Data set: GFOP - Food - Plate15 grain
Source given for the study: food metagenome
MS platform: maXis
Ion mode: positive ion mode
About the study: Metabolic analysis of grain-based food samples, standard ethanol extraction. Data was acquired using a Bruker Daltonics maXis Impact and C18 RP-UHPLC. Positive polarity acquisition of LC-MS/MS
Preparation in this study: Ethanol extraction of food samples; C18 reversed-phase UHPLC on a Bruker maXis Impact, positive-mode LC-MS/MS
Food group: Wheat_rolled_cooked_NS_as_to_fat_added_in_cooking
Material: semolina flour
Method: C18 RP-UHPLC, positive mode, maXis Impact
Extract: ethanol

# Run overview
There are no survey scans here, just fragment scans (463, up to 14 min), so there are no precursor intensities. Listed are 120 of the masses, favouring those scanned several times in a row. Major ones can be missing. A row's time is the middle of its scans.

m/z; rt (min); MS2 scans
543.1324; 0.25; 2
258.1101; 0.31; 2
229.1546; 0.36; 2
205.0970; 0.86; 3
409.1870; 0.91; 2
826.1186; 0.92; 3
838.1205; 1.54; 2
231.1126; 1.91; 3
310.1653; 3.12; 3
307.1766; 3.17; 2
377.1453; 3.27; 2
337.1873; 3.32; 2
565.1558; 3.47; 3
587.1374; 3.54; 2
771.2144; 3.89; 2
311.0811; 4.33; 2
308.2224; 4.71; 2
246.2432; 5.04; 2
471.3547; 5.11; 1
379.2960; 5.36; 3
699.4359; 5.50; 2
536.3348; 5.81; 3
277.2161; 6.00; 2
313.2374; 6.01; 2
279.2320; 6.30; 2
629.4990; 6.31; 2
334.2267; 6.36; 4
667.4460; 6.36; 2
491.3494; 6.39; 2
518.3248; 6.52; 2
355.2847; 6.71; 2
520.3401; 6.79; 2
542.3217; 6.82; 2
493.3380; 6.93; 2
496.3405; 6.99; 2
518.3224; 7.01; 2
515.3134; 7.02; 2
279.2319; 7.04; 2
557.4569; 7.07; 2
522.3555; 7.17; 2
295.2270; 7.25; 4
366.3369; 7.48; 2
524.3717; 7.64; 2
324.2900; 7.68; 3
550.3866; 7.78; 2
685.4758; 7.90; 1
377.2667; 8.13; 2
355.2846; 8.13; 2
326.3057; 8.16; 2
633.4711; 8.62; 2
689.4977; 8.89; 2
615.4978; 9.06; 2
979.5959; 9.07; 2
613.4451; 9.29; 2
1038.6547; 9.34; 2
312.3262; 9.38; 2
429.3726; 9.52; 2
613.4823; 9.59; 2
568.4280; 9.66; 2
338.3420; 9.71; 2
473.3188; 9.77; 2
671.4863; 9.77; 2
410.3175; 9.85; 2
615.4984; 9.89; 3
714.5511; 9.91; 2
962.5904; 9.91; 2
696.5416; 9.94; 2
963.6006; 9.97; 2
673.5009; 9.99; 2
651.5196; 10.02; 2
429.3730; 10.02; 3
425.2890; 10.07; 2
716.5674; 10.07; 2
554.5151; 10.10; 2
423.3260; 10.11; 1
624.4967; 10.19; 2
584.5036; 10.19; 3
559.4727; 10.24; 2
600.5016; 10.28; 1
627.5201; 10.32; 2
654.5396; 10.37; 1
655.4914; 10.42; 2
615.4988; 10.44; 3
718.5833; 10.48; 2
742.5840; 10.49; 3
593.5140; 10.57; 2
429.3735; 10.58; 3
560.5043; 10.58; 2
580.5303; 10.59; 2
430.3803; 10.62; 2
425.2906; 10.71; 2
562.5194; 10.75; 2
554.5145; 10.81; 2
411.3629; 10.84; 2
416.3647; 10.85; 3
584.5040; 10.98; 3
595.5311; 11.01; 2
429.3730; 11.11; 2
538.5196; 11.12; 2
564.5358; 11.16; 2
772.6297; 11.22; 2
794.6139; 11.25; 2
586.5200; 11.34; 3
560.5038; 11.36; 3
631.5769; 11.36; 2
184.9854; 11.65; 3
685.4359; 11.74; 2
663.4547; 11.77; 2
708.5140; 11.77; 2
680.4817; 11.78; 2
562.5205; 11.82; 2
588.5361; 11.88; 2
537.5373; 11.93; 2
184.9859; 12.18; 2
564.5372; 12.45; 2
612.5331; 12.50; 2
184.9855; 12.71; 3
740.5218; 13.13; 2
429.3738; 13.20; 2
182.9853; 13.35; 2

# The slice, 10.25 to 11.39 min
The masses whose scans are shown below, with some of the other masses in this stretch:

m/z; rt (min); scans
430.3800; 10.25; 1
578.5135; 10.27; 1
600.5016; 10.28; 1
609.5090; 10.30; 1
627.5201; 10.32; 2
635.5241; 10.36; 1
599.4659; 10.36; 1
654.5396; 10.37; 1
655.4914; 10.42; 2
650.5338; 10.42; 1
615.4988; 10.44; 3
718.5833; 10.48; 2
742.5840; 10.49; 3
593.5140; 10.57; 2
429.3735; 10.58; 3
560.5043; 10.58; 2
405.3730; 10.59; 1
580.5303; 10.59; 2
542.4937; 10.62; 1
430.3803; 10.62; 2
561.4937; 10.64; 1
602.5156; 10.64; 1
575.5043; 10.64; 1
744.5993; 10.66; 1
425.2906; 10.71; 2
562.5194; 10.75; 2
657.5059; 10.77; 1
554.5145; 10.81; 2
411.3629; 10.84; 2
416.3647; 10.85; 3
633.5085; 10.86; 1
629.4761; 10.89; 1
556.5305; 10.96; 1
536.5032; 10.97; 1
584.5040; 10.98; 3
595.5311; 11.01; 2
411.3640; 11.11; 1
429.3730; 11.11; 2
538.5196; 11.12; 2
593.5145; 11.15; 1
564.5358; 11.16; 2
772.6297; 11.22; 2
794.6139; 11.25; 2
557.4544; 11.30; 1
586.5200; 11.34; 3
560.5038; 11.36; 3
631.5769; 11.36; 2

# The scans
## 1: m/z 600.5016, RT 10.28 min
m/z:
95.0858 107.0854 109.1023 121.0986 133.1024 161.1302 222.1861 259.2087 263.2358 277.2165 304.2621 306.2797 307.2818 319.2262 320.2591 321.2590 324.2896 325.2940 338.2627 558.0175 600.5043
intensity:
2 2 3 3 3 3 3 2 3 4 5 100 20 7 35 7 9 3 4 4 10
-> Best ion formula, uncertain: C38H66NO4+. This ion alone may not settle the call.
Peaks:
304.2621 C20H34NO+
306.2797 C20H36NO+
319.2262 C20H31O3+
320.2591 C20H34NO2+
321.2590 C24H33+
324.2896 C20H38NO2+
600.5043 C38H66NO4+ precursor

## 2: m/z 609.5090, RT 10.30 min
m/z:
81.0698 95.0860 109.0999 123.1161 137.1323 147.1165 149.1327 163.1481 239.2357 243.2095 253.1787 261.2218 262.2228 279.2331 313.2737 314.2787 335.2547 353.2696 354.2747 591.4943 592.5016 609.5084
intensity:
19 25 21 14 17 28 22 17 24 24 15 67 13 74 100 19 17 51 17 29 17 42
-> Best ion formula, uncertain: C37H69O6+.
Peaks:
81.0698 C6H9+
95.0860 C7H11+
123.1161 C9H15+
137.1323 C10H17+
147.1165 C11H15+
149.1327 C11H17+
163.1481 C12H19+
253.1787 C15H25O3+
261.2218 C18H29O+
313.2737 C19H37O3+
353.2696 C21H37O4+
609.5084 C37H69O6+ precursor

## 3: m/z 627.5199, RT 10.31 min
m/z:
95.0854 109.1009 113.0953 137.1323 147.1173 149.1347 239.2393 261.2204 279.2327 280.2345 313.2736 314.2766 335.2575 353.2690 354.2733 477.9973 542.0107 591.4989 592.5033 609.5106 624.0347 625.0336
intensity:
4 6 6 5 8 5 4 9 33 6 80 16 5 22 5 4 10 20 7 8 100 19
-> Composition C37H71O7+; not identified further.
Peaks:
109.1009 C8H13+
113.0953 C7H13O+
137.1323 C10H17+
147.1173 C11H15+
261.2204 C18H29O+
279.2327 C18H31O2+
313.2736 C19H37O3+
335.2575 C21H35O3+
353.2690 C21H37O4+
591.4989 C37H67O5+
609.5106 C37H69O6+

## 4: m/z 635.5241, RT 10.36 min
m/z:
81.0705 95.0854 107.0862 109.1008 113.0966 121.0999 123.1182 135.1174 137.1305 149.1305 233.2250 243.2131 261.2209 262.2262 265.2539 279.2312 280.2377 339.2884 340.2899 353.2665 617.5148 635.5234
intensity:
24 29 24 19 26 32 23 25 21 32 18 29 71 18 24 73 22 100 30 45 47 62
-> Best ion formula, uncertain: C39H71O6+.
Peaks:
81.0705 C6H9+
95.0854 C7H11+
107.0862 C8H11+
109.1008 C8H13+
113.0966 C7H13O+
135.1174 C10H15+
261.2209 C18H29O+
279.2312 C18H31O2+
339.2884 C21H39O3+
617.5148 C39H69O5+
635.5234 C39H71O6+ precursor

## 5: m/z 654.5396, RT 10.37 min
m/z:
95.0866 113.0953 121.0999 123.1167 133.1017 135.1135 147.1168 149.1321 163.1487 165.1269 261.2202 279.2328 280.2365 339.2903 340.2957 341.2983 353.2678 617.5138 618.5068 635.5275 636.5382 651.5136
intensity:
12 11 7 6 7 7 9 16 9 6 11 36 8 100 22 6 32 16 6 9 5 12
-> Best ion formula, uncertain: C39H73O7+. The selected precursor is its M+1 isotope peak.

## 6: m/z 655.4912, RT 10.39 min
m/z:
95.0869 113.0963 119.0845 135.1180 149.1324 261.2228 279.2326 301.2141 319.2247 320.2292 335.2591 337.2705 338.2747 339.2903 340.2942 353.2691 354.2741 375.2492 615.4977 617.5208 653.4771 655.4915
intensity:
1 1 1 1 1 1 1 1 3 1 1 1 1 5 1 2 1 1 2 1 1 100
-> Best ion formula, uncertain: C39H68NaO6+.
Peaks:
113.0963 C7H13O+
149.1324 C11H17+
279.2326 C18H31O2+
301.2141 C18H30NaO2+
319.2247 C18H32NaO3+
335.2591 C21H35O3+
337.2705 C19H38NaO3+
339.2903 C21H39O3+
353.2691 C21H37O4+
375.2492 C21H36NaO4+
655.4915 C39H68NaO6+ precursor

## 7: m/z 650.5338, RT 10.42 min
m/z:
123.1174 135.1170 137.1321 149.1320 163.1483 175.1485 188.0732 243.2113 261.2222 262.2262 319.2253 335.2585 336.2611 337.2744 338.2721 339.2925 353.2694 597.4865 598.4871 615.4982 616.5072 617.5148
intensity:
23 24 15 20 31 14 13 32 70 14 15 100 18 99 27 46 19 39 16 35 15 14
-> Composition C39H72NO6+; not identified further. Class: Glycerolipids.
Peaks:
123.1174 C9H15+
135.1170 C10H15+
137.1321 C10H17+
149.1320 C11H17+
163.1483 C12H19+
175.1485 C13H19+
243.2113 C18H27+
261.2222 C18H29O+
335.2585 C21H35O3+
337.2744 C21H37O3+
339.2925 C24H37N+•
353.2694 C21H37O4+
597.4865 C39H65O4+
615.4982 C39H67O5+
616.5072 C39H68O5+•

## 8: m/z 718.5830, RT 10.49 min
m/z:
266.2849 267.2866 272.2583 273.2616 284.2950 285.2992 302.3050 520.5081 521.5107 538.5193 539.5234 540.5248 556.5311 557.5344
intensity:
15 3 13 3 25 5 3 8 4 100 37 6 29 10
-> Probably HexCer 34:0;O3, C40H79NO9, as [M+H]+.
Peaks:
266.2849 C18H36N+
272.2583 C16H34NO2+
284.2950 C18H38NO+
520.5081 C34H66NO2+
538.5193 C34H68NO3+
556.5311 C34H70NO4+

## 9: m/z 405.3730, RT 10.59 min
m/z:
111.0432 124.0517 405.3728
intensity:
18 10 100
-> Tentatively 5-henicosylbenzene-1,3-diol, CCCCCCCCCCCCCCCCCCCCCc1cc(O)cc(O)c1 or a related isomer (C27H48O2, [M+H]+). Class: Phenols. A better scan would help confirm this.
Peaks:
111.0432 C6H7O2+
124.0517 C7H8O2+•
405.3728 C27H49O2+ precursor

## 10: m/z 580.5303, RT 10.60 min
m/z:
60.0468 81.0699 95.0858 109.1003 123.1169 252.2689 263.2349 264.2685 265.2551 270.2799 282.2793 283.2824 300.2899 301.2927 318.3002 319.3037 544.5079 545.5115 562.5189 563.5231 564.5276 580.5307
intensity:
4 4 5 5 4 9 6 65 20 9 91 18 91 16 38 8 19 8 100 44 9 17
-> Likely formula C36H69NO4 ([M+H]+, ion C36H70NO4+).
Peaks:
95.0858 C7H11+
109.1003 C8H13+
252.2689 C17H34N+
264.2685 C18H34N+
270.2799 C17H36NO+
282.2793 C18H36NO+
300.2899 C18H38NO2+
318.3002 C18H40NO3+
544.5079 C36H66NO2+
562.5189 C36H68NO3+
580.5307 C36H70NO4+ precursor

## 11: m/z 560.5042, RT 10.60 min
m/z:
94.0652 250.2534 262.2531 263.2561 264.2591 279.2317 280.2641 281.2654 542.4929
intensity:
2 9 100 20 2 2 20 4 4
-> Tentatively the lipid Cer 36:4;O2 (C36H65NO3, [M+H]+).
Peaks:
250.2534 C17H32N+
262.2531 C18H32N+
280.2641 C18H34NO+
542.4929 C36H64NO2+

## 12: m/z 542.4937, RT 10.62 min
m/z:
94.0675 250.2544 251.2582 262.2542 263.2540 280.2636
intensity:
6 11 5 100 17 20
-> Comes out with scan 11, and together they fit one molecule, C36H65NO3, as [M+H]+ there and [M+H-H2O]+ here. So this ion is probably C36H64NO2+.

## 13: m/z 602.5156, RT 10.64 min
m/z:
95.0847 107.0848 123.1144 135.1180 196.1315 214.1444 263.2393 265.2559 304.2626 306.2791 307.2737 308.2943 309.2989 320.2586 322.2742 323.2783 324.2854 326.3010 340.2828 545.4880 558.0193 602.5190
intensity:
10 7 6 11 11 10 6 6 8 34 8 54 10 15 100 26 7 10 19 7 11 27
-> Tentative formulas, best first: C38H68NO4+ 0.65. If C38H68NO4+: assigned product ions: 322.2742 C20H36NO2+, 320.2586 C20H34NO2+, 308.2943 C20H38NO+, 306.2791 C20H36NO+, 304.2626 C20H34NO+, 214.1444 C11H20NO3+, 107.0848 C8H11+, 95.0847 C7H11+. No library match.

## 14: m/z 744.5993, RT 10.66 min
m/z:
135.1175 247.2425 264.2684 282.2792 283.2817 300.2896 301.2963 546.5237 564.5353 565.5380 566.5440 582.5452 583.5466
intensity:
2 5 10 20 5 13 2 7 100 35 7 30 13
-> Lipid HexCer 36:1;O3 (C42H81NO9, [M+H]+); chains and positions are not fixed.
Peaks:
247.2425 C18H31+
264.2684 C18H34N+
282.2792 C18H36NO+
300.2896 C18H38NO2+
546.5237 C36H68NO2+
564.5353 C36H70NO3+
582.5452 C36H72NO4+

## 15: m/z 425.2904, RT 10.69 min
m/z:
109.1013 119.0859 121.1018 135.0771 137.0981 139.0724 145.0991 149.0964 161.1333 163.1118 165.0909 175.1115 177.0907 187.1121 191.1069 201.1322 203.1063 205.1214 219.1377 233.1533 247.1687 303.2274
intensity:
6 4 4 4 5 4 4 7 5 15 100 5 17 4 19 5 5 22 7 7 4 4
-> The ion is best explained as C24H41O6+.
Peaks:
109.1013 C8H13+
121.1018 C9H13+
149.0964 C10H13O+
161.1333 C12H17+
163.1118 C11H15O+
165.0909 C10H13O2+
175.1115 C12H15O+
177.0907 C11H13O2+
187.1121 C13H15O+
191.1069 C12H15O2+
203.1063 C13H15O2+
205.1214 C13H17O2+
219.1377 C14H19O2+
233.1533 C15H21O2+
247.1687 C16H23O2+

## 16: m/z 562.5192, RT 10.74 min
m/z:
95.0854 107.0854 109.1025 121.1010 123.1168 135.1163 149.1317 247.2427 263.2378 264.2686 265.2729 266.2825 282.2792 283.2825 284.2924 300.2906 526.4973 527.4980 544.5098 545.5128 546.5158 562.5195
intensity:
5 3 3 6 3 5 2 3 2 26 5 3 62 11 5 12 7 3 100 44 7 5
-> Tentatively the lipid Cer 36:3;O2 (C36H67NO3, [M+H]+).
Peaks:
95.0854 C7H11+
121.1010 C9H13+
135.1163 C10H15+
264.2686 C18H34N+
282.2792 C18H36NO+
300.2906 C18H38NO2+
526.4973 C36H64NO+
544.5098 C36H66NO2+
562.5195 C36H68NO3+ precursor

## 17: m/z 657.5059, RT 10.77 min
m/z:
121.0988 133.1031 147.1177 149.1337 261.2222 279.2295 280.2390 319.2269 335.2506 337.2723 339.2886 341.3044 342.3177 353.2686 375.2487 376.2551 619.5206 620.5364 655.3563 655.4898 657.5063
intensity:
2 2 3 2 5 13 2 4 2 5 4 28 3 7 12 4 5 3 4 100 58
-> Composition C39H70NaO6+; not identified further.

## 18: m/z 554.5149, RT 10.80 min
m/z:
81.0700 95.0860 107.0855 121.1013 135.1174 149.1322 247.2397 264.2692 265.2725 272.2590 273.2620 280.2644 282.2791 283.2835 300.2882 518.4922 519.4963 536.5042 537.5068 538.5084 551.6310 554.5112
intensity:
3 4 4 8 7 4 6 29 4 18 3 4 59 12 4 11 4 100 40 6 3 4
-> Likely formula C34H67NO4 ([M+H]+, ion C34H68NO4+).
Peaks:
95.0860 C7H11+
121.1013 C9H13+
135.1174 C10H15+
264.2692 C18H34N+
272.2590 C16H34NO2+
282.2791 C18H36NO+
518.4922 C34H64NO2+
536.5042 C34H66NO3+
554.5112 C34H68NO4+ precursor

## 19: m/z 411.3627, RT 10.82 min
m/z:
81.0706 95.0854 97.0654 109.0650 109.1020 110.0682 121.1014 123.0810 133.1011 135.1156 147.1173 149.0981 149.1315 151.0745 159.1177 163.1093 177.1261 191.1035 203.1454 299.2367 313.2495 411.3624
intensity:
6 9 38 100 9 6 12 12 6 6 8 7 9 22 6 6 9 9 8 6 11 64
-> Likely formula C29H46O ([M+H]+, ion C29H47O+). Class: Steroids and steroid derivatives.
Ranked candidates for C29H46O [M+H]+:
Stigmasta-4,22-dien-3-one, CCC(C=CC(C)C1CCC2C3CCC4=CC(=O)CCC4(C)C3CCC12C)C(C)C 21%
C=C(CCC(C)C1CCC2C3CCC4=CC(=O)CCC4(C)C3CCC12C)C(C)CC 3%
not listed 76%
Peaks:
81.0706 C6H9+
95.0854 C7H11+
97.0654 C6H9O+
109.0650 C7H9O+
109.1020 C8H13+
121.1014 C9H13+
123.0810 C8H11O+
133.1011 C10H13+
147.1173 C11H15+
149.1315 C11H17+
159.1177 C12H15+
299.2367 C21H31O+
411.3624 C29H47O+ precursor

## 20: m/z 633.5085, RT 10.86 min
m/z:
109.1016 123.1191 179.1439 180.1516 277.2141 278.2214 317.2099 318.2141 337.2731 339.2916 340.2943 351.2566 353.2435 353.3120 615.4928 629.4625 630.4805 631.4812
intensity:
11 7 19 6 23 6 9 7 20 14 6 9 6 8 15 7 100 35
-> Best ion formula, uncertain: C39H69O6+. This ion alone may not settle the call.

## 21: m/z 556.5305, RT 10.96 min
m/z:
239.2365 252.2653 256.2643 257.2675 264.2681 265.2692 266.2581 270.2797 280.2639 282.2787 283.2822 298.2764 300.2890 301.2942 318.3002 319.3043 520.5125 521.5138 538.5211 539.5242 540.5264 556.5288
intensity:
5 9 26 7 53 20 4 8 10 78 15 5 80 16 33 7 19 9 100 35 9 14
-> Probably Cer 34:0;O3, C34H69NO4, as [M+H]+.
Peaks:
239.2365 C16H31O+
256.2643 C16H34NO+
264.2681 C18H34N+
270.2797 C17H36NO+
280.2639 C18H34NO+
282.2787 C18H36NO+
300.2890 C18H38NO2+
318.3002 C18H40NO3+
538.5211 C34H68NO3+
556.5288 C34H70NO4+ precursor

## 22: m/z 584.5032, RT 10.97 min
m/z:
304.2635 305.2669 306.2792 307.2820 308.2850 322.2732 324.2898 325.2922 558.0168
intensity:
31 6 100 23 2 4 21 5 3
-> Likely formula C38H65NO3 ([M+H]+, ion C38H66NO3+).
Ranked candidates for C38H65NO3 [M+H]+:
CCC=CCC=CCC=CCCCCCCCC(=O)NCCOC(=O)CCCCCCCC=CCC=CCCCCC (in silico) 11%
not listed 89%
Peaks:
304.2635 C20H34NO+
306.2792 C20H36NO+
324.2898 C20H38NO2+

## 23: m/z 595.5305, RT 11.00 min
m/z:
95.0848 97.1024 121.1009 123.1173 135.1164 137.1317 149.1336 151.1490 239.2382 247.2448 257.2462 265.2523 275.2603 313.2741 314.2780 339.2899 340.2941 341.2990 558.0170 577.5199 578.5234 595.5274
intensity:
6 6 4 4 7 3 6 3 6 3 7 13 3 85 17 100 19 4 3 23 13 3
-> Best ion formula, uncertain: C37H71O5+.
Peaks:
95.0848 C7H11+
121.1009 C9H13+
135.1164 C10H15+
265.2523 C18H33O+
313.2741 C19H37O3+
339.2899 C21H39O3+
577.5199 C37H69O4+
595.5274 C37H71O5+ precursor

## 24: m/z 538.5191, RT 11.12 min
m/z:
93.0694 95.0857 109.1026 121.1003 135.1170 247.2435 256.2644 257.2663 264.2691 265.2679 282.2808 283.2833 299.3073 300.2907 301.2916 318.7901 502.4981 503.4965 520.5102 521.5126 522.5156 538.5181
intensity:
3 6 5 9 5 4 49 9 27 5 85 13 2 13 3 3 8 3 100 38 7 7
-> Fragments with one fitting formula: 135.1170 C10H15+, 95.0857 C7H11+. No confident formula. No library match.

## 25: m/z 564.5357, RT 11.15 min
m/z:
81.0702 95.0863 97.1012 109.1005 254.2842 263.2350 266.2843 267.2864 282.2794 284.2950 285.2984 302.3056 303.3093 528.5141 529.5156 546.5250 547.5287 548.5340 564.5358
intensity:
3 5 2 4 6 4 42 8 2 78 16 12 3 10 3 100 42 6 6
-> Likely formula C36H69NO3 ([M+H]+, ion C36H70NO3+). Class: Sphingolipids.
Peaks:
95.0863 C7H11+
109.1005 C8H13+
254.2842 C17H36N+
266.2843 C18H36N+
284.2950 C18H38NO+
302.3056 C18H40NO2+
528.5141 C36H66NO+
546.5250 C36H68NO2+
564.5358 C36H70NO3+ precursor

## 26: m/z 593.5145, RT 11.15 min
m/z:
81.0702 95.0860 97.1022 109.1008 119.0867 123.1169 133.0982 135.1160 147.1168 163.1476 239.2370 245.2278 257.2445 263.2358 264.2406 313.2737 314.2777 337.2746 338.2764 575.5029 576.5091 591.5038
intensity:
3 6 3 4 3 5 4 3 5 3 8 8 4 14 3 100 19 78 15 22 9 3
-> Likely formula C37H68O5 ([M+H]+, ion C37H69O5+).
Peaks:
95.0860 C7H11+
109.1008 C8H13+
123.1169 C9H15+
147.1168 C11H15+
239.2370 C16H31O+
263.2358 C18H31O+
313.2737 C19H37O3+
337.2746 C21H37O3+
575.5029 C37H67O4+

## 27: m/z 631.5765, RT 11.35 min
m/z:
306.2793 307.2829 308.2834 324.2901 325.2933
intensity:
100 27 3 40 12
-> Tentative formulas, best first: C40H75N2O3+ 0.31. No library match.

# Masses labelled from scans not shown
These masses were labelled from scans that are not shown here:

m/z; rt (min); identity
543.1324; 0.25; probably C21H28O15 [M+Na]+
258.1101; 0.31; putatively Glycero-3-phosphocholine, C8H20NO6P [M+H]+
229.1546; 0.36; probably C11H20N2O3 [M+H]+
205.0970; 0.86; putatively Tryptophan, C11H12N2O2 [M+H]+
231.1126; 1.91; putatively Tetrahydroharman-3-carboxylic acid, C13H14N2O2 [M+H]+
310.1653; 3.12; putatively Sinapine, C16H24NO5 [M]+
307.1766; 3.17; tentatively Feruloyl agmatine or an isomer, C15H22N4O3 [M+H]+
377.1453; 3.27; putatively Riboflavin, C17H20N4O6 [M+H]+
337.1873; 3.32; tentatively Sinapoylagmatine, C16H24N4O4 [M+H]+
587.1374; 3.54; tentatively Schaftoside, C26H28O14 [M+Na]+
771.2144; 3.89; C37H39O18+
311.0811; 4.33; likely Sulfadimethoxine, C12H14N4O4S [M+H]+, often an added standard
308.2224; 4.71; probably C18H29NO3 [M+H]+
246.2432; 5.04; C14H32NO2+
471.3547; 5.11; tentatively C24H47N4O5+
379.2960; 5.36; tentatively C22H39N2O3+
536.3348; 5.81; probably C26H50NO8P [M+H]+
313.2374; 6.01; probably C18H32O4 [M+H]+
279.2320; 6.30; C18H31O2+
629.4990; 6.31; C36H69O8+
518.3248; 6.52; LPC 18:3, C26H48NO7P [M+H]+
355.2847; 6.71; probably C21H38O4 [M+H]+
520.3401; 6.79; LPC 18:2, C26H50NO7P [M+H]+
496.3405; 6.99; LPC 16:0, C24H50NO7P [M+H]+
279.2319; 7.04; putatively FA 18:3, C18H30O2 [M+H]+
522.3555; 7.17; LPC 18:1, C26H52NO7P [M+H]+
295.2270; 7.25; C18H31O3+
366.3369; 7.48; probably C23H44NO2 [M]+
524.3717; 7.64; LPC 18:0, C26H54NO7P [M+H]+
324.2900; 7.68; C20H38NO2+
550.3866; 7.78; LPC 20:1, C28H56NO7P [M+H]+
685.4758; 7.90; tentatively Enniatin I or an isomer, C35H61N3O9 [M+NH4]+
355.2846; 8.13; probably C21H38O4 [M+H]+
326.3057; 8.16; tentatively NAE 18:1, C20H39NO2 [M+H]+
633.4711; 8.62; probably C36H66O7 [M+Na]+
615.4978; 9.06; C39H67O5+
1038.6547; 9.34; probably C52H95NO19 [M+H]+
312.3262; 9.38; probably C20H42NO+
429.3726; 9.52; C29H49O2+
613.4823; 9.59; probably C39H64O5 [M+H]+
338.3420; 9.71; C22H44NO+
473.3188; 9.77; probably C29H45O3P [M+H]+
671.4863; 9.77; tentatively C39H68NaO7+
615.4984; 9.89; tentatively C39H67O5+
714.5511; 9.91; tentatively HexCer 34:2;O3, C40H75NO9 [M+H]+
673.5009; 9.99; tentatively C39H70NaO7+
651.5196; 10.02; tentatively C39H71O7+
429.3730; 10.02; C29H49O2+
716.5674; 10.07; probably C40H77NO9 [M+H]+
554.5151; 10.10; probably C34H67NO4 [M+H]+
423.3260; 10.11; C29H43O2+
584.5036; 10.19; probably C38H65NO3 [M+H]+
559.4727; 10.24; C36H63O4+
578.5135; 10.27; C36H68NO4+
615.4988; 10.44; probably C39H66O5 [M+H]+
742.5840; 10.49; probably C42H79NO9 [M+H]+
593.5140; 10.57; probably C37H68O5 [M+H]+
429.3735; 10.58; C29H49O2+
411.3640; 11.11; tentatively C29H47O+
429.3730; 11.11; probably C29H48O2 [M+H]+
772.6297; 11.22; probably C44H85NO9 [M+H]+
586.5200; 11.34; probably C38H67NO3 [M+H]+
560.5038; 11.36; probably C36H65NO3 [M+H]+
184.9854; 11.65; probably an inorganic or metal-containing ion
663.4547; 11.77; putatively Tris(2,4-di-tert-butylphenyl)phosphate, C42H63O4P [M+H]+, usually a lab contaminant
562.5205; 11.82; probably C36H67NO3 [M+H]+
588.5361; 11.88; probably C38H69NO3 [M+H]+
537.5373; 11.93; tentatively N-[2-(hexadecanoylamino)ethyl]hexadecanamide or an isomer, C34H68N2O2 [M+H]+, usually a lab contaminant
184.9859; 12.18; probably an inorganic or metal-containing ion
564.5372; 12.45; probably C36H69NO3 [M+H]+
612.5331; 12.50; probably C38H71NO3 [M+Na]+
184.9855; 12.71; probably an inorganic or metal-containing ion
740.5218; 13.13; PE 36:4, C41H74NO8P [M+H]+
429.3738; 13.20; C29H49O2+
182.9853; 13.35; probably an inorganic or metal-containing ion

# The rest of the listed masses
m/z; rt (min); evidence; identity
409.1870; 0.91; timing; probably [2M+H]+ of the molecule that gives 205.0970 (putatively Tryptophan)
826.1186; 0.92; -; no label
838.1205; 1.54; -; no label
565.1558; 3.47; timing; probably [M+H]+ of the molecule that gives 587.1374 (tentatively Schaftoside)
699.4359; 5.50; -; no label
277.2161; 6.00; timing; probably [M+H-2H2O]+ of the molecule that gives 313.2374 (C18H32O4)
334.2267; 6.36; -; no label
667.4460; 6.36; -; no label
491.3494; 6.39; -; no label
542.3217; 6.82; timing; probably [M+Na]+ of the molecule that gives 520.3401 (LPC 18:2)
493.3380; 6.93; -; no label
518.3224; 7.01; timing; probably [M+Na]+ of the molecule that gives 496.3405 (LPC 16:0)
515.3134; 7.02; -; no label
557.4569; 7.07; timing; probably [2M+H]+ of the molecule that gives 279.2319 (putatively FA 18:3)
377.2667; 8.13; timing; probably [M+Na]+ of the molecule that gives 355.2846 (C21H38O4)
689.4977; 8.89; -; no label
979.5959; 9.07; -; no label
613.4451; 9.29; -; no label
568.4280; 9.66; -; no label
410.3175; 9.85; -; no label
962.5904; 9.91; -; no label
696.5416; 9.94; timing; probably [M+H-H2O]+ of the molecule that gives 714.5511 (tentatively HexCer 34:2;O3)
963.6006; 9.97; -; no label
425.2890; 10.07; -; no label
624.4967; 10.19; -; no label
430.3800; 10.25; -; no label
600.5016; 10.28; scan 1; tentatively C38H66NO4+
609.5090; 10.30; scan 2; tentatively C37H69O6+
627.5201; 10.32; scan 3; C37H71O7+
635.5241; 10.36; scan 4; tentatively C39H71O6+
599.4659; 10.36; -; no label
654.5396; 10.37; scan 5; perhaps an isotope peak of C39H73O7+
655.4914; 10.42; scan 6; tentatively C39H68NaO6+
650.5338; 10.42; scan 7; C39H72NO6+
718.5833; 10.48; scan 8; likely HexCer 34:0;O3, C40H79NO9 [M+H]+
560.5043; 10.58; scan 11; tentatively Cer 36:4;O2, C36H65NO3 [M+H]+
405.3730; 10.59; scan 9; tentatively 5-henicosylbenzene-1,3-diol or an isomer, C27H48O2 [M+H]+
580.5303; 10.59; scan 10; probably C36H69NO4 [M+H]+
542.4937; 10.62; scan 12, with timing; probably [M+H-H2O]+ of the molecule that gives 560.5043 (tentatively Cer 36:4;O2)
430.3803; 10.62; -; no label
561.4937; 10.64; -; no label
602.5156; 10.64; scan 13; no label
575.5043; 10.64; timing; probably [M+H-H2O]+ of the molecule that gives 593.5140 (C37H68O5)
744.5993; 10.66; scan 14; HexCer 36:1;O3, C42H81NO9 [M+H]+
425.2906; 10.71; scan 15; C24H41O6+
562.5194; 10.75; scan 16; tentatively Cer 36:3;O2, C36H67NO3 [M+H]+
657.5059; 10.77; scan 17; probably C39H70NaO6+
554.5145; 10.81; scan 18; probably C34H67NO4 [M+H]+
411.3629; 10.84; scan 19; probably C29H46O [M+H]+
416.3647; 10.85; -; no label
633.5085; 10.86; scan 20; tentatively C39H69O6+
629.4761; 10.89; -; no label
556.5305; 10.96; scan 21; likely Cer 34:0;O3, C34H69NO4 [M+H]+
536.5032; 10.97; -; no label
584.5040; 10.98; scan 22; probably C38H65NO3 [M+H]+
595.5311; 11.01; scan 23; tentatively C37H71O5+
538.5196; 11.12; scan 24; no label
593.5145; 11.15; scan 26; probably C37H68O5 [M+H]+
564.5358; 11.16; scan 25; probably C36H69NO3 [M+H]+
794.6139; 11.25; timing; probably [M+Na]+ of the molecule that gives 772.6297 (C44H85NO9)
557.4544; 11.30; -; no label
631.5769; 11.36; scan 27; no label
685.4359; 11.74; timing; probably [M+Na]+ of the molecule that gives 663.4547 (putatively Tris(2,4-di-tert-butylphenyl)phosphate), usually a lab contaminant
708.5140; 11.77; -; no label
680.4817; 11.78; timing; probably [M+NH4]+ of the molecule that gives 663.4547 (putatively Tris(2,4-di-tert-butylphenyl)phosphate), usually a lab contaminant

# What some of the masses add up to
- At 0.86 min, 2 masses probably come from one molecule, putatively Tryptophan (C11H12N2O2): 205.0970 [M+H]+ and 409.1870 [2M+H]+.
- At 3.54 min, 2 masses probably come from one molecule, tentatively Schaftoside (C26H28O14): 587.1374 [M+Na]+ and 565.1558 [M+H]+.
- At 6.01 min, 2 masses probably come from one molecule, C18H32O4: 313.2374 [M+H]+ and 277.2161 [M+H-2H2O]+.
- At 6.79 min, 2 masses probably come from one molecule, LPC 18:2 (C26H50NO7P): 520.3401 [M+H]+ and 542.3217 [M+Na]+.
- At 6.99 min, 2 masses probably come from one molecule, LPC 16:0 (C24H50NO7P): 496.3405 [M+H]+ and 518.3224 [M+Na]+.
- At 7.04 min, 2 masses probably come from one molecule, putatively FA 18:3 (C18H30O2): 279.2319 [M+H]+ and 557.4569 [2M+H]+.
- At 8.13 min, 2 masses probably come from one molecule, C21H38O4: 355.2846 [M+H]+ and 377.2667 [M+Na]+.
- At 9.91 min, 2 masses probably come from one molecule, tentatively HexCer 34:2;O3 (C40H75NO9): 714.5511 [M+H]+ and 696.5416 [M+H-H2O]+.
- At 10.57 min, 2 masses probably come from one molecule, C37H68O5: 593.5140 [M+H]+ and 575.5043 [M+H-H2O]+.
- At 10.58 min, 2 masses probably come from one molecule, tentatively Cer 36:4;O2 (C36H65NO3): 560.5043 [M+H]+ and 542.4937 [M+H-H2O]+.
- At 11.22 min, 2 masses probably come from one molecule, C44H85NO9: 772.6297 [M+H]+ and 794.6139 [M+Na]+.
- At 11.77 min, 3 masses probably come from one molecule, putatively Tris(2,4-di-tert-butylphenyl)phosphate (C42H63O4P), usually a lab contaminant: 663.4547 [M+H]+, 685.4359 [M+Na]+ and 680.4817 [M+NH4]+.